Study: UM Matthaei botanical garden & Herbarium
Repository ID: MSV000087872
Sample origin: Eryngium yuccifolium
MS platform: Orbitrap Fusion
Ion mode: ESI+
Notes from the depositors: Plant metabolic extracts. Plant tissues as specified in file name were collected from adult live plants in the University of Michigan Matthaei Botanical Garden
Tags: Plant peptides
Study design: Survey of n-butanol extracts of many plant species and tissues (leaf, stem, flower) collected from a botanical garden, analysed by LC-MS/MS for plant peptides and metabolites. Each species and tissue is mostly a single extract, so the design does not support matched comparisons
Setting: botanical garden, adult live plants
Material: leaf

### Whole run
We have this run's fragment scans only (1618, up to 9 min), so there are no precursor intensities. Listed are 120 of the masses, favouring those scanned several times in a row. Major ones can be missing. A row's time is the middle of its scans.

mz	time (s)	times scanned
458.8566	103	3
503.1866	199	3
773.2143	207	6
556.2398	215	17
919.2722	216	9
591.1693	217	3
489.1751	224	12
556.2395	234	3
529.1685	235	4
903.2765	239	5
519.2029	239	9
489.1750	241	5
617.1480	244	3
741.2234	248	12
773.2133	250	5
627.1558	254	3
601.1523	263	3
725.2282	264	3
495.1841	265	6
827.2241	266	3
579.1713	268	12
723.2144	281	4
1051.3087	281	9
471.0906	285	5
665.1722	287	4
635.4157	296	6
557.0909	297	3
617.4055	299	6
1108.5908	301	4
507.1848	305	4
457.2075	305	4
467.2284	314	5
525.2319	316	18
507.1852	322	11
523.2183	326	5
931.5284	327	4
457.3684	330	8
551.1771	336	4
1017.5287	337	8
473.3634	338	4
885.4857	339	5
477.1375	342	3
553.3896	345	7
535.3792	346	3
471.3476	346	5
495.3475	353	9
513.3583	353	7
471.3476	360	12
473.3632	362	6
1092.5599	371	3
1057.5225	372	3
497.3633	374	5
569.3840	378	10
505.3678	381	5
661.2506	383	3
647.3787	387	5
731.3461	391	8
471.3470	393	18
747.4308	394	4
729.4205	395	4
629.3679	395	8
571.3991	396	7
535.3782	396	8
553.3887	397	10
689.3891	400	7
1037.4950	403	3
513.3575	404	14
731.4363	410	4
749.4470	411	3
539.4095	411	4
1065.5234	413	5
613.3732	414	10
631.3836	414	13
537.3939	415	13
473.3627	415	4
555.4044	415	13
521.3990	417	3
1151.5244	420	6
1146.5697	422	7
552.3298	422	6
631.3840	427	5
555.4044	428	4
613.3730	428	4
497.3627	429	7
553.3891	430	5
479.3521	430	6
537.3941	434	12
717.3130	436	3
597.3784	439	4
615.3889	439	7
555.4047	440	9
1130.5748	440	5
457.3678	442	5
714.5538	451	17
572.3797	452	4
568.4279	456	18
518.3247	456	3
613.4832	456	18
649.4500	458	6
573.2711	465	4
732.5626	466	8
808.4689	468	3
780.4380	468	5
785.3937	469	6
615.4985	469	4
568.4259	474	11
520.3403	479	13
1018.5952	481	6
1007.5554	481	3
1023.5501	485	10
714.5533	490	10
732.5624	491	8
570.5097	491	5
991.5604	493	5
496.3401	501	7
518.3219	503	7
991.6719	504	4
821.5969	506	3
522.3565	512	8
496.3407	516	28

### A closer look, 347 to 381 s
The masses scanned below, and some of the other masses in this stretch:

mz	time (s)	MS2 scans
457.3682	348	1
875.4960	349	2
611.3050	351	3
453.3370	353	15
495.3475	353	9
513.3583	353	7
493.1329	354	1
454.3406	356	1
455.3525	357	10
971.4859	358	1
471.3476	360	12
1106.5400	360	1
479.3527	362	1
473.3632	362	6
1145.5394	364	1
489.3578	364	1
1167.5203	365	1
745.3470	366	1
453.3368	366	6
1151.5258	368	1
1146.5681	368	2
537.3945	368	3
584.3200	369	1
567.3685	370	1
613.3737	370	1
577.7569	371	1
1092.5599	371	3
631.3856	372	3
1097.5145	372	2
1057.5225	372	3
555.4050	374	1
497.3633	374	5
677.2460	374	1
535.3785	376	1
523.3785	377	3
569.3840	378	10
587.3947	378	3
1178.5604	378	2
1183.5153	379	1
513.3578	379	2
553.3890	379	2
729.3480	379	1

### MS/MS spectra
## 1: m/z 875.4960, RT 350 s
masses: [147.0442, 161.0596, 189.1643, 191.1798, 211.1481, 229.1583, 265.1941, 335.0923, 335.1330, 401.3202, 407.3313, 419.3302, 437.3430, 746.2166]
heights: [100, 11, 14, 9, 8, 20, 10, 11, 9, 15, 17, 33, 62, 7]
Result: Ion formula probably C50H68N4NaO8+. This ion alone may not settle the call. (p = 0.70).
Annotated peaks: 147.0442: C9H7O2+ | 161.0596: C10H9O2+ | 189.1643: C14H21+ | 191.1798: C14H23+ | 211.1481: C16H19+ | 229.1583: C14H19N3+• | 335.1330: C13H20N4NaO5+ | 407.3313: C29H43O+ | 419.3302: C28H44NaO+ | 437.3430: C30H45O2+

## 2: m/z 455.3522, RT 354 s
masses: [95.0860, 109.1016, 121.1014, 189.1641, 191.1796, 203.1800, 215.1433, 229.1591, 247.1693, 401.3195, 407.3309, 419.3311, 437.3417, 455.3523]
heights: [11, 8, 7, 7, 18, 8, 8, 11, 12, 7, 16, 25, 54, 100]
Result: Composition C30H47O3+; not identified further. (p = 1.00). Class: Prenol lipids.
Annotated peaks: 95.0860: C7H11+ | 109.1016: C8H13+ | 121.1014: C9H13+ | 189.1641: C14H21+ | 191.1796: C14H23+ | 203.1800: C15H23+ | 215.1433: C15H19O+ | 229.1591: C16H21O+ | 247.1693: C16H23O2+ | 407.3309: C29H43O+ loss of CH4O2 | 419.3311: C30H43O+ loss of 2 H2O | 437.3417: C30H45O2+ loss of H2O | 455.3523: precursor

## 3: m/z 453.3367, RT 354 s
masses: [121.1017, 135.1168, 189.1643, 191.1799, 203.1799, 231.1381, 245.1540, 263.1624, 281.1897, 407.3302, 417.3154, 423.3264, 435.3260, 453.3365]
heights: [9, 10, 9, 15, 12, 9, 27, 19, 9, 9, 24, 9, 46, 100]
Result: Composition C30H45O3+; not identified further. (p = 1.00).
Annotated peaks: 121.1017: C9H13+ | 135.1168: C10H15+ | 189.1643: C14H21+ | 191.1799: C14H23+ | 203.1799: C15H23+ | 231.1381: C15H19O2+ | 245.1540: C16H21O2+ | 417.3154: C30H41O+ loss of 2 H2O | 423.3264: C29H43O2+ loss of CH2O | 435.3260: C30H43O2+ loss of H2O | 453.3365: precursor

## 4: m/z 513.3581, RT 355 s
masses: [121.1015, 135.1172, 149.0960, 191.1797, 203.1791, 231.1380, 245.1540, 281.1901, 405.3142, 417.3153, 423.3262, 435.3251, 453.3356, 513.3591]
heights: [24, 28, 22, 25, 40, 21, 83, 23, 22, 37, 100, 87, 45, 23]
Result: Composition C32H49O5+; not identified further. (p = 1.00).
Annotated peaks: 121.1015: C9H13+ | 135.1172: C10H15+ | 149.0960: C10H13O+ | 191.1797: C14H23+ | 203.1791: C15H23+ | 231.1380: C15H19O2+ | 245.1540: C16H21O2+ | 281.1901: C20H25O+ | 417.3153: C30H41O+ | 423.3262: C29H43O2+ loss of C3H6O3 | 513.3591: precursor

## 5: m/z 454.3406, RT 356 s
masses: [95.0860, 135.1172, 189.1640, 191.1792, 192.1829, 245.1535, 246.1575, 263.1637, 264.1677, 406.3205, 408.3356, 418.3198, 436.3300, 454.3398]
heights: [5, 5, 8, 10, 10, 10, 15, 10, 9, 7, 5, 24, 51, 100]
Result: Composition C30H45O3+; not identified further. The selected precursor is its M+1 isotope peak.

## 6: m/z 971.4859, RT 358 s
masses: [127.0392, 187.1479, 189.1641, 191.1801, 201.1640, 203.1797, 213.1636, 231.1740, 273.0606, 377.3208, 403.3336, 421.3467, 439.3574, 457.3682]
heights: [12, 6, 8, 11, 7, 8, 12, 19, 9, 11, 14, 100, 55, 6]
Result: Ion formula probably C48H75O20+. (p = 0.79).
Annotated peaks: 127.0392: C6H7O3+ | 187.1479: C14H19+ | 189.1641: C14H21+ | 191.1801: C14H23+ | 201.1640: C15H21+ | 203.1797: C15H23+ | 213.1636: C16H21+ | 273.0606: C11H13O8+ | 377.3208: C28H41+ | 421.3467: C30H45O+ | 439.3574: C30H47O2+ | 457.3682: C30H49O3+

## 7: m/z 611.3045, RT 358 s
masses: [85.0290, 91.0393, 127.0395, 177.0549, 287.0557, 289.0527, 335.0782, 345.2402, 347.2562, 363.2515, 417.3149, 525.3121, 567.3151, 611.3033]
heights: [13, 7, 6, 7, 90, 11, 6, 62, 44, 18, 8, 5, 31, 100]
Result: C29H48NaO12+; most likely C29H48O12 as [M+Na]+. No structure assigned. (p = 0.94). Class: Prenol lipids.
Annotated peaks: 85.0290: C4H5O2+ | 91.0393: C3H7O3+ | 127.0395: C6H7O3+ | 177.0549: C10H9O3+ | 287.0557: C15H11O6+ | 335.0782: C16H15O8+ | 345.2402: C20H34NaO3+ | 347.2562: C20H36NaO3+ | 363.2515: C20H36NaO4+ | 567.3151: C28H48NaO10+ loss of CO2 | 611.3033: precursor

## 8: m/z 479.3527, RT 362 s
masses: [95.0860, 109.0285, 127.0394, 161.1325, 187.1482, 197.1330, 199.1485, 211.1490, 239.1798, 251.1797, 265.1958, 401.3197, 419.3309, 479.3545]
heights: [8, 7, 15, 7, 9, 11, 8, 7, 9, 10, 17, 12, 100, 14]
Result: Composition C32H47O3+; not identified further. (p = 0.99).
Annotated peaks: 95.0860: C7H11+ | 109.0285: C6H5O2+ | 127.0394: C6H7O3+ | 161.1325: C12H17+ | 187.1482: C14H19+ | 197.1330: C15H17+ | 199.1485: C15H19+ | 211.1490: C16H19+ | 239.1798: C18H23+ | 251.1797: C19H23+ | 265.1958: C20H25+ | 419.3309: C30H43O+ loss of C2H4O2 | 479.3545: precursor

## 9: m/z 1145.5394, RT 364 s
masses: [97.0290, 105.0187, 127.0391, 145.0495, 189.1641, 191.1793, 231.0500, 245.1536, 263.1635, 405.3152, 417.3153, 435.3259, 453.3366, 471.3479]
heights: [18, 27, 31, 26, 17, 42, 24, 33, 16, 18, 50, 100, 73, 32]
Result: Composition C55H85O25+; not identified further. (p = 0.97). Class: Prenol lipids.
Annotated peaks: 97.0290: C5H5O2+ | 105.0187: C3H5O4+ | 127.0391: C6H7O3+ | 145.0495: C6H9O4+ | 189.1641: C14H21+ | 191.1793: C14H23+ | 231.0500: C9H11O7+ | 245.1536: C16H21O2+ | 405.3152: C29H41O+ | 417.3153: C30H41O+ | 435.3259: C30H43O2+ | 453.3366: C30H45O3+ | 471.3479: C30H47O4+

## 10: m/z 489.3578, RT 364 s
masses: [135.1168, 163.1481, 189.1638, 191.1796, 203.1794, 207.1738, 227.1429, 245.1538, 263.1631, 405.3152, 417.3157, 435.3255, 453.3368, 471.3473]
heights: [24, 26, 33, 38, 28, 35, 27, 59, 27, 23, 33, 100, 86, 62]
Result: Composition C30H49O5+; not identified further. (p = 1.00).
Annotated peaks: 135.1168: C10H15+ | 163.1481: C12H19+ | 189.1638: C14H21+ | 191.1796: C14H23+ | 203.1794: C15H23+ | 227.1429: C16H19O+ | 245.1538: C16H21O2+ | 405.3152: C29H41O+ | 417.3157: C30H41O+ | 435.3255: C30H43O2+ loss of 3 H2O | 453.3368: C30H45O3+ loss of 2 H2O | 471.3473: C30H47O4+ loss of H2O

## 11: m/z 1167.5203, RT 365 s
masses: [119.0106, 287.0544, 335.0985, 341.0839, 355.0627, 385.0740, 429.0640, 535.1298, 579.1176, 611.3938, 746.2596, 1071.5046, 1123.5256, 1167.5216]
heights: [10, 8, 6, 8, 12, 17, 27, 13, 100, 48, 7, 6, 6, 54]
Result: Composition C55H84NaO25+; not identified further. This ion alone may not settle the call. Some main peaks are unassigned, so the spectrum may be mixed.

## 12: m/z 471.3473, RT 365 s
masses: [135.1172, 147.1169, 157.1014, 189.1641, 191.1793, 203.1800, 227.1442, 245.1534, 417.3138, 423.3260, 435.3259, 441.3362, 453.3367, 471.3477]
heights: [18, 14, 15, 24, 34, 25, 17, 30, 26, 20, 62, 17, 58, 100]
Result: Composition C30H47O4+; not identified further. (p = 1.00). Class: Prenol lipids.
Annotated peaks: 135.1172: C10H15+ | 147.1169: C11H15+ | 157.1014: C12H13+ | 189.1641: C14H21+ | 191.1793: C14H23+ | 203.1800: C15H23+ | 227.1442: C16H19O+ | 423.3260: C29H43O2+ loss of CH4O2 | 435.3259: C30H43O2+ loss of 2 H2O | 441.3362: C29H45O3+ loss of CH2O | 453.3367: C30H45O3+ loss of H2O | 471.3477: precursor

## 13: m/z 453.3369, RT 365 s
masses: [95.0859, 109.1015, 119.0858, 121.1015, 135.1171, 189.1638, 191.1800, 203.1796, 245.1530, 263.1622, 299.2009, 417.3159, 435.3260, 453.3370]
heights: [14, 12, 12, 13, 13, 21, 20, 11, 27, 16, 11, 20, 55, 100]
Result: Composition C30H45O3+; not identified further. May be an in-source fragment. (p = 1.00).
Annotated peaks: 95.0859: C7H11+ | 109.1015: C8H13+ | 119.0858: C9H11+ | 121.1015: C9H13+ | 135.1171: C10H15+ | 189.1638: C14H21+ | 191.1800: C14H23+ | 203.1796: C15H23+ | 299.2009: C20H27O2+ loss of C10H18O | 417.3159: C30H41O+ loss of 2 H2O | 435.3260: C30H43O2+ loss of H2O | 453.3370: precursor

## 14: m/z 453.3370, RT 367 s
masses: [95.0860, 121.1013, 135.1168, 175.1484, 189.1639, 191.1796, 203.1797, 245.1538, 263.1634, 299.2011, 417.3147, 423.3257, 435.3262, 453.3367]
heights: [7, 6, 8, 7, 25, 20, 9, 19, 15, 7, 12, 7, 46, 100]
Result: Composition C30H45O3+; not identified further. May be an in-source fragment. (p = 1.00).
Annotated peaks: 95.0860: C7H11+ | 121.1013: C9H13+ | 135.1168: C10H15+ | 175.1484: C13H19+ | 189.1639: C14H21+ | 191.1796: C14H23+ | 203.1797: C15H23+ | 245.1538: C16H21O2+ | 299.2011: C20H27O2+ loss of C10H18O | 423.3257: C29H43O2+ loss of CH2O | 435.3262: C30H43O2+ loss of H2O | 453.3367: precursor

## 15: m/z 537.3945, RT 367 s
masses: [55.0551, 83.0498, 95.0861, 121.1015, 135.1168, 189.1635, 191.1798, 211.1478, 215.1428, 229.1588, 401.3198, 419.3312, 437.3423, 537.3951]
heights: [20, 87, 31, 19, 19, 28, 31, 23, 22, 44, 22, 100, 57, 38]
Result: C35H53O4+; most likely C35H56O6 as [M+H-2H2O]+. No structure assigned. (p = 0.74).
Annotated peaks: 55.0551: C4H7+ | 83.0498: C5H7O+ | 95.0861: C7H11+ | 121.1015: C9H13+ | 135.1168: C10H15+ | 189.1635: C14H21+ | 191.1798: C14H23+ | 211.1478: C16H19+ | 215.1428: C15H19O+ | 229.1588: C16H21O+ | 419.3312: C30H43O+ loss of C5H10O3 | 437.3423: C30H45O2+ loss of C5H8O2 | 537.3951: precursor

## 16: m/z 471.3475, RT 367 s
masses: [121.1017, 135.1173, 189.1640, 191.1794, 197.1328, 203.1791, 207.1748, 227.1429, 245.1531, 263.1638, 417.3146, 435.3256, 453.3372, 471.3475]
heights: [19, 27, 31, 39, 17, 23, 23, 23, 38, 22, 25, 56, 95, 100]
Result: Composition C30H47O4+; not identified further. (p = 1.00). Class: Prenol lipids. May be an in-source fragment.
Annotated peaks: 121.1017: C9H13+ | 135.1173: C10H15+ | 189.1640: C14H21+ | 191.1794: C14H23+ | 197.1328: C15H17+ | 203.1791: C15H23+ | 207.1748: C14H23O+ | 227.1429: C16H19O+ | 435.3256: C30H43O2+ loss of 2 H2O | 453.3372: C30H45O3+ loss of H2O | 471.3475: precursor

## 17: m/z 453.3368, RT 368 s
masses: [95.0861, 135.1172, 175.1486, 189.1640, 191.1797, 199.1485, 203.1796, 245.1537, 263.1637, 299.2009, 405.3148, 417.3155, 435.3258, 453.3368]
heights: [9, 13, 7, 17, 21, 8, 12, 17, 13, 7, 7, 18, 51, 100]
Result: Composition C30H45O3+; not identified further. May be an in-source fragment. (p = 1.00).
Annotated peaks: 95.0861: C7H11+ | 135.1172: C10H15+ | 175.1486: C13H19+ | 189.1640: C14H21+ | 191.1797: C14H23+ | 199.1485: C15H19+ | 203.1796: C15H23+ | 245.1537: C16H21O2+ | 299.2009: C20H27O2+ loss of C10H18O | 417.3155: C30H41O+ loss of 2 H2O | 435.3258: C30H43O2+ loss of H2O | 453.3368: precursor

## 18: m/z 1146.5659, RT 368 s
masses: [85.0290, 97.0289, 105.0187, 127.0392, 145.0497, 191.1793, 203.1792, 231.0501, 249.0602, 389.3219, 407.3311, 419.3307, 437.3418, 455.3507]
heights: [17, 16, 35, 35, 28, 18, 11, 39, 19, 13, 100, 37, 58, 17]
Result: C55H88NO24+; most likely C55H84O24 as [M+NH4]+. No structure assigned. (p = 0.80). Class: Prenol lipids.
Annotated peaks: 85.0290: C4H5O2+ | 97.0289: C5H5O2+ | 105.0187: C3H5O4+ | 127.0392: C6H7O3+ | 145.0497: C6H9O4+ | 191.1793: C14H23+ | 203.1792: C15H23+ | 231.0501: C9H11O7+ | 389.3219: C29H41+ | 407.3311: C29H43O+ | 419.3307: C30H43O+ | 437.3418: C30H45O2+

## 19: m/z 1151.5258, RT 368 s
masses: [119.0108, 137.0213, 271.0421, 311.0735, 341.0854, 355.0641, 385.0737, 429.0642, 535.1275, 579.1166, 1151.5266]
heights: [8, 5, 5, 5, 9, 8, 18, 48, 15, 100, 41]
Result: Comes out with scan 18, and together they fit one molecule, C55H84O24, as [M+NH4]+ there and [M+Na]+ here. The ion is then C55H84NaO24+.

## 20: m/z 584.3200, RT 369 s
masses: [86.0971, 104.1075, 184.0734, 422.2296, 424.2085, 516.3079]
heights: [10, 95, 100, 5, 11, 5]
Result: Fragments with one fitting formula: 104.1075 C5H14NO+, 86.0971 C5H12N+. Commonly read as 104.1075 (choline), though other structures fit. No formula scored well. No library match.

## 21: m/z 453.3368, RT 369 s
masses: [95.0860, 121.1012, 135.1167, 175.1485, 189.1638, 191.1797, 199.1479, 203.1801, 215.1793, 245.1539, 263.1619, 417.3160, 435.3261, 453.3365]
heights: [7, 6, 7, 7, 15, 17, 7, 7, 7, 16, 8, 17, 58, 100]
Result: Composition C30H45O3+; not identified further. (p = 0.99).
Annotated peaks: 95.0860: C7H11+ | 121.1012: C9H13+ | 135.1167: C10H15+ | 175.1485: C13H19+ | 189.1638: C14H21+ | 191.1797: C14H23+ | 199.1479: C15H19+ | 203.1801: C15H23+ | 215.1793: C16H23+ | 245.1539: C16H21O2+ | 417.3160: C30H41O+ loss of 2 H2O | 435.3261: C30H43O2+ loss of H2O | 453.3365: precursor

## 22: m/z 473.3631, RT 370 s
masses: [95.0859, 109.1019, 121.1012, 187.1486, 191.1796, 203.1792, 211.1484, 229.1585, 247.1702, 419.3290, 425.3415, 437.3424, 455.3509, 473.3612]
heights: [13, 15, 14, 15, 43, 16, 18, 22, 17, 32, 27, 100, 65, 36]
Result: Composition C30H49O4+; not identified further. (p = 1.00). Class: Prenol lipids.
Annotated peaks: 95.0859: C7H11+ | 109.1019: C8H13+ | 121.1012: C9H13+ | 187.1486: C14H19+ | 191.1796: C14H23+ | 203.1792: C15H23+ | 211.1484: C16H19+ | 229.1585: C16H21O+ | 247.1702: C16H23O2+ | 425.3415: C29H45O2+ loss of CH4O2 | 437.3424: C30H45O2+ loss of 2 H2O | 473.3612: precursor

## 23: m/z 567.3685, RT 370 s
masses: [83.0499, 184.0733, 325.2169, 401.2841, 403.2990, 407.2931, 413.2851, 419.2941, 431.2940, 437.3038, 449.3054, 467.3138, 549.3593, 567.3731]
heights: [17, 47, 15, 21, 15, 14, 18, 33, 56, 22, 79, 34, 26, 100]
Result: Neutral losses: H2O to 549.3593. Fragments with one fitting formula: 83.0499 C5H7O+. No formula scored well. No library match.

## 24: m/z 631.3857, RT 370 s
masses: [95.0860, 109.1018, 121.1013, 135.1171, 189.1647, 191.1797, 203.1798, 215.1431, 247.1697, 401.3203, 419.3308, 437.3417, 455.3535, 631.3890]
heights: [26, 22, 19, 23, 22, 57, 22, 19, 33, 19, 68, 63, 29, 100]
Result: Composition C36H55O9+; not identified further. (p = 0.99).
Annotated peaks: 95.0860: C7H11+ | 109.1018: C8H13+ | 121.1013: C9H13+ | 135.1171: C10H15+ | 189.1647: C14H21+ | 191.1797: C14H23+ | 203.1798: C15H23+ | 215.1431: C15H19O+ | 247.1697: C16H23O2+ | 401.3203: C30H41+ | 419.3308: C30H43O+ | 437.3417: C30H45O2+ loss of C6H10O7 | 455.3535: C30H47O3+ loss of C6H8O6 | 631.3890: precursor

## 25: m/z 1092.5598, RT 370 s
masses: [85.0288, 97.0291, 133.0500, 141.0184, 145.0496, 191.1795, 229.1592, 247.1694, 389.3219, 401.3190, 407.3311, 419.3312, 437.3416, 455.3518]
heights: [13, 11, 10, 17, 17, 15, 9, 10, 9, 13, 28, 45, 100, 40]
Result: [M+NH4]+ of C52H82O23; a weak lead is gordonoside L, CC1(C)CCC2(C(=O)OC3OC(CO)C(O)C(O)C3O)C(O)CC3(C)C(=CCC4C5(C)CCC(OC6OC(C(=O)O)C(O)C(OC7OCC(O)C(O)C7OC7OCC(O)C(O)C7O)C6O)C(C)(C)C5CCC43C)C2C1 or something close to it. (p = 0.50).
Annotated peaks: 85.0288: C4H5O2+ | 97.0291: C5H5O2+ | 133.0500: C5H9O4+ | 141.0184: C6H5O4+ | 145.0496: C6H9O4+ | 191.1795: C14H23+ | 229.1592: C16H21O+ | 247.1694: C16H23O2+ | 389.3219: C29H41+ | 407.3311: C29H43O+ | 419.3312: C30H43O+ | 437.3416: C30H45O2+ | 455.3518: C30H47O3+

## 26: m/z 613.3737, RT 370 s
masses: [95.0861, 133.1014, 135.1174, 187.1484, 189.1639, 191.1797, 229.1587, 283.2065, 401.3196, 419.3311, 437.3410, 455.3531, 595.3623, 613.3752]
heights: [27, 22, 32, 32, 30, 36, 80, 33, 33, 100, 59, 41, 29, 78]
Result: Composition C36H53O8+; not identified further. (p = 0.93).
Annotated peaks: 95.0861: C7H11+ | 133.1014: C10H13+ | 135.1174: C10H15+ | 187.1484: C14H19+ | 189.1639: C14H21+ | 191.1797: C14H23+ | 229.1587: C16H21O+ | 283.2065: C20H27O+ | 419.3311: C30H43O+ loss of C6H10O7 | 455.3531: C30H47O3+ loss of C6H6O5 | 613.3752: precursor

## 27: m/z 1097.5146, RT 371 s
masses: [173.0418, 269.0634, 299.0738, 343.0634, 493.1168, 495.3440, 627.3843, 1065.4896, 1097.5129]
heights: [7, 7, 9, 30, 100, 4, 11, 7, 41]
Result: Comes out with scan 25, and the two masses fit one molecule, C52H82O23, as [M+NH4]+ there and [M+Na]+ here. So this ion is probably C52H82NaO23+.
Annotated peaks: 173.0418: C5H10NaO5+ | 269.0634: C10H14NaO7+ | 299.0738: C11H16NaO8+ | 343.0634: C12H16NaO10+ | 493.1168: C17H26NaO15+ | 1065.4896: C51H78NaO22+ loss of CH4O | 1097.5129: precursor

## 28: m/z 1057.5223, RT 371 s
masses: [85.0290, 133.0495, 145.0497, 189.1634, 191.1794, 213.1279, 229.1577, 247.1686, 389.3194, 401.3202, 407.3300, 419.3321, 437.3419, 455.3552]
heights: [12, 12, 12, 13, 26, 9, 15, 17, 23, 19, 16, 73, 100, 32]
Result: Comes out with scan 25, and together they fit one molecule, C52H82O23, as [M+NH4]+ there and [M+H-H2O]+ here. That would make the ion C52H81O22+.
Annotated peaks: 85.0290: C4H5O2+ | 133.0495: C5H9O4+ | 145.0497: C6H9O4+ | 189.1634: C14H21+ | 191.1794: C14H23+ | 213.1279: C15H17O+ | 401.3202: C30H41+ | 419.3321: C30H43O+ | 437.3419: C30H45O2+

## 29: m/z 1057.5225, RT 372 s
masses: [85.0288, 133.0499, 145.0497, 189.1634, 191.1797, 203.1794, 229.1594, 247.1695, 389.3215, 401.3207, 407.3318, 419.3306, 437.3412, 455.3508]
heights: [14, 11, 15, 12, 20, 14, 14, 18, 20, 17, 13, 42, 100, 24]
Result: Appears at about the same time as scan 25, and the two masses fit one molecule, C52H82O23, as [M+NH4]+ there and [M+H-H2O]+ here. So this ion is probably C52H81O22+.
Annotated peaks: 85.0288: C4H5O2+ | 133.0499: C5H9O4+ | 145.0497: C6H9O4+ | 191.1797: C14H23+ | 203.1794: C15H23+ | 229.1594: C16H21O+ | 247.1695: C16H23O2+ | 389.3215: C29H41+ | 401.3207: C30H41+ | 407.3318: C29H43O+ | 419.3306: C30H43O+ | 437.3412: C30H45O2+

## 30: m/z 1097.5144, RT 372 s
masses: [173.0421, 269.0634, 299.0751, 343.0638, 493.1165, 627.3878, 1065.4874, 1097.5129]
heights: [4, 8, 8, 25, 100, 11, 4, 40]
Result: Appears at about the same time as scan 25, and together they fit one molecule, C52H82O23, as [M+NH4]+ there and [M+Na]+ here. So this ion is probably C52H82NaO23+.
Annotated peaks: 173.0421: C5H10NaO5+ | 269.0634: C10H14NaO7+ | 299.0751: C11H16NaO8+ | 343.0638: C12H16NaO10+ | 493.1165: C17H26NaO15+ | 627.3878: C35H56NaO8+ | 1065.4874: C51H78NaO22+ loss of CH4O | 1097.5129: precursor

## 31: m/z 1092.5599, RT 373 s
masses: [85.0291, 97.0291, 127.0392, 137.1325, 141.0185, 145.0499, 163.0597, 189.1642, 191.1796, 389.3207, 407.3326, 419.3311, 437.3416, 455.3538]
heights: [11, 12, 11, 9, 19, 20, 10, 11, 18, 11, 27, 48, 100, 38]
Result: C52H86NO23+; most likely C52H82O23 as [M+NH4]+. No structure assigned. (p = 0.98).
Annotated peaks: 85.0291: C4H5O2+ | 97.0291: C5H5O2+ | 127.0392: C6H7O3+ | 137.1325: C10H17+ | 141.0185: C6H5O4+ | 145.0499: C6H9O4+ | 163.0597: C6H11O5+ | 189.1642: C14H21+ | 191.1796: C14H23+ | 389.3207: C29H41+ | 407.3326: C29H43O+ | 419.3311: C30H43O+ | 437.3416: C30H45O2+ | 455.3538: C30H47O3+

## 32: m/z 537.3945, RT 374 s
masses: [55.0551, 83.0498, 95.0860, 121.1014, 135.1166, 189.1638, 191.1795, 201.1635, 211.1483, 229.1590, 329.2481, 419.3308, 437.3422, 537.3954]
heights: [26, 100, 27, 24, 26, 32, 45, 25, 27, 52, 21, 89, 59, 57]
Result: Composition C35H53O4+; not identified further. (p = 1.00).
Annotated peaks: 55.0551: C4H7+ | 83.0498: C5H7O+ | 95.0860: C7H11+ | 121.1014: C9H13+ | 135.1166: C10H15+ | 189.1638: C14H21+ | 191.1795: C14H23+ | 201.1635: C15H21+ | 211.1483: C16H19+ | 229.1590: C16H21O+ | 329.2481: C22H33O2+ | 419.3308: C30H43O+ loss of C5H10O3 | 437.3422: C30H45O2+ loss of C5H8O2 | 537.3954: precursor

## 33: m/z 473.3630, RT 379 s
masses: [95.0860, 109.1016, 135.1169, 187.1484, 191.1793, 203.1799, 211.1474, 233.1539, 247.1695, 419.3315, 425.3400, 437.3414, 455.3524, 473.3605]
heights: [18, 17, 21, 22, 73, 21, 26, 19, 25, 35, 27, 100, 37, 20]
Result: Composition C30H49O4+; not identified further. (p = 1.00). Class: Prenol lipids.
Annotated peaks: 95.0860: C7H11+ | 109.1016: C8H13+ | 135.1169: C10H15+ | 187.1484: C14H19+ | 191.1793: C14H23+ | 203.1799: C15H23+ | 233.1539: C15H21O2+ | 247.1695: C16H23O2+ | 419.3315: C30H43O+ loss of 3 H2O | 437.3414: C30H45O2+ loss of 2 H2O | 455.3524: C30H47O3+ loss of H2O | 473.3605: precursor

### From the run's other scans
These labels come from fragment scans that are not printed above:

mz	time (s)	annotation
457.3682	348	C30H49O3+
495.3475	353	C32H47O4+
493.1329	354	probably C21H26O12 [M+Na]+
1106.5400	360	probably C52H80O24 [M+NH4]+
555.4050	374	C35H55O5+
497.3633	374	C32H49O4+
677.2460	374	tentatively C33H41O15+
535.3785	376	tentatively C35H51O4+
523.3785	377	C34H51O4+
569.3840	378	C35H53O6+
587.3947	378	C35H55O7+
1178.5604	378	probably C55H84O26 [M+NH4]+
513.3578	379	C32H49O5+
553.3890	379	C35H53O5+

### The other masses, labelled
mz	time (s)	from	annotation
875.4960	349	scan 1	tentatively C50H68N4NaO8+
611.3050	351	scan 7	probably C29H48O12 [M+Na]+
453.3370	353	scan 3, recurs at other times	C30H45O3+ (perhaps background, or a peak's tail)
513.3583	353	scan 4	C32H49O5+
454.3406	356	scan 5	perhaps an isotope peak of C30H45O3+
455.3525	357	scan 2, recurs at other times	C30H47O3+ (perhaps background, or a peak's tail)
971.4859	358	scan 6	tentatively C48H75O20+
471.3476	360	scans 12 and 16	C30H47O4+
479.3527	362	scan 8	C32H47O3+
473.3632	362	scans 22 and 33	C30H49O4+
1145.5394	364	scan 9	C55H85O25+
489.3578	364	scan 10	C30H49O5+
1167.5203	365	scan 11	probably C55H84NaO25+ (the spectrum may be mixed)
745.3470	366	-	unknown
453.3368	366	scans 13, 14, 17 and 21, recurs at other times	C30H45O3+ (perhaps background, or a peak's tail)
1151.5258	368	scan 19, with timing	probably [M+Na]+ of the molecule that gives 1146.5681 (C55H84O24)
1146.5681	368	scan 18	probably C55H84O24 [M+NH4]+
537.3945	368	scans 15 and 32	probably C35H56O6 [M+H-2H2O]+
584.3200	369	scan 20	unknown
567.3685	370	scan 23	unknown
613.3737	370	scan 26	C36H53O8+
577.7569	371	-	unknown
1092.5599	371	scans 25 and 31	tentatively gordonoside L or an isomer, C52H82O23 [M+NH4]+
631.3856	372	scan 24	C36H55O9+
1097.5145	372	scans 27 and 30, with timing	probably [M+Na]+ of the molecule that gives 1092.5599 (tentatively gordonoside L or an isomer)
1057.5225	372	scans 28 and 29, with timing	probably [M+H-H2O]+ of the molecule that gives 1092.5599 (tentatively gordonoside L or an isomer)
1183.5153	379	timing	probably [M+Na]+ of the molecule that gives 1178.5604 (C55H84O26)
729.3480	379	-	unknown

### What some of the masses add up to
- At 368 s, 2 masses probably come from one molecule, C55H84O24: 1146.5681 [M+NH4]+ and 1151.5258 [M+Na]+.
- At 371 s, 3 masses probably come from one molecule, tentatively gordonoside L or an isomer (C52H82O23): 1092.5599 [M+NH4]+, 1097.5145 [M+Na]+ and 1057.5225 [M+H-H2O]+.
- At 378 s, 2 masses probably come from one molecule, C55H84O26: 1178.5604 [M+NH4]+ and 1183.5153 [M+Na]+.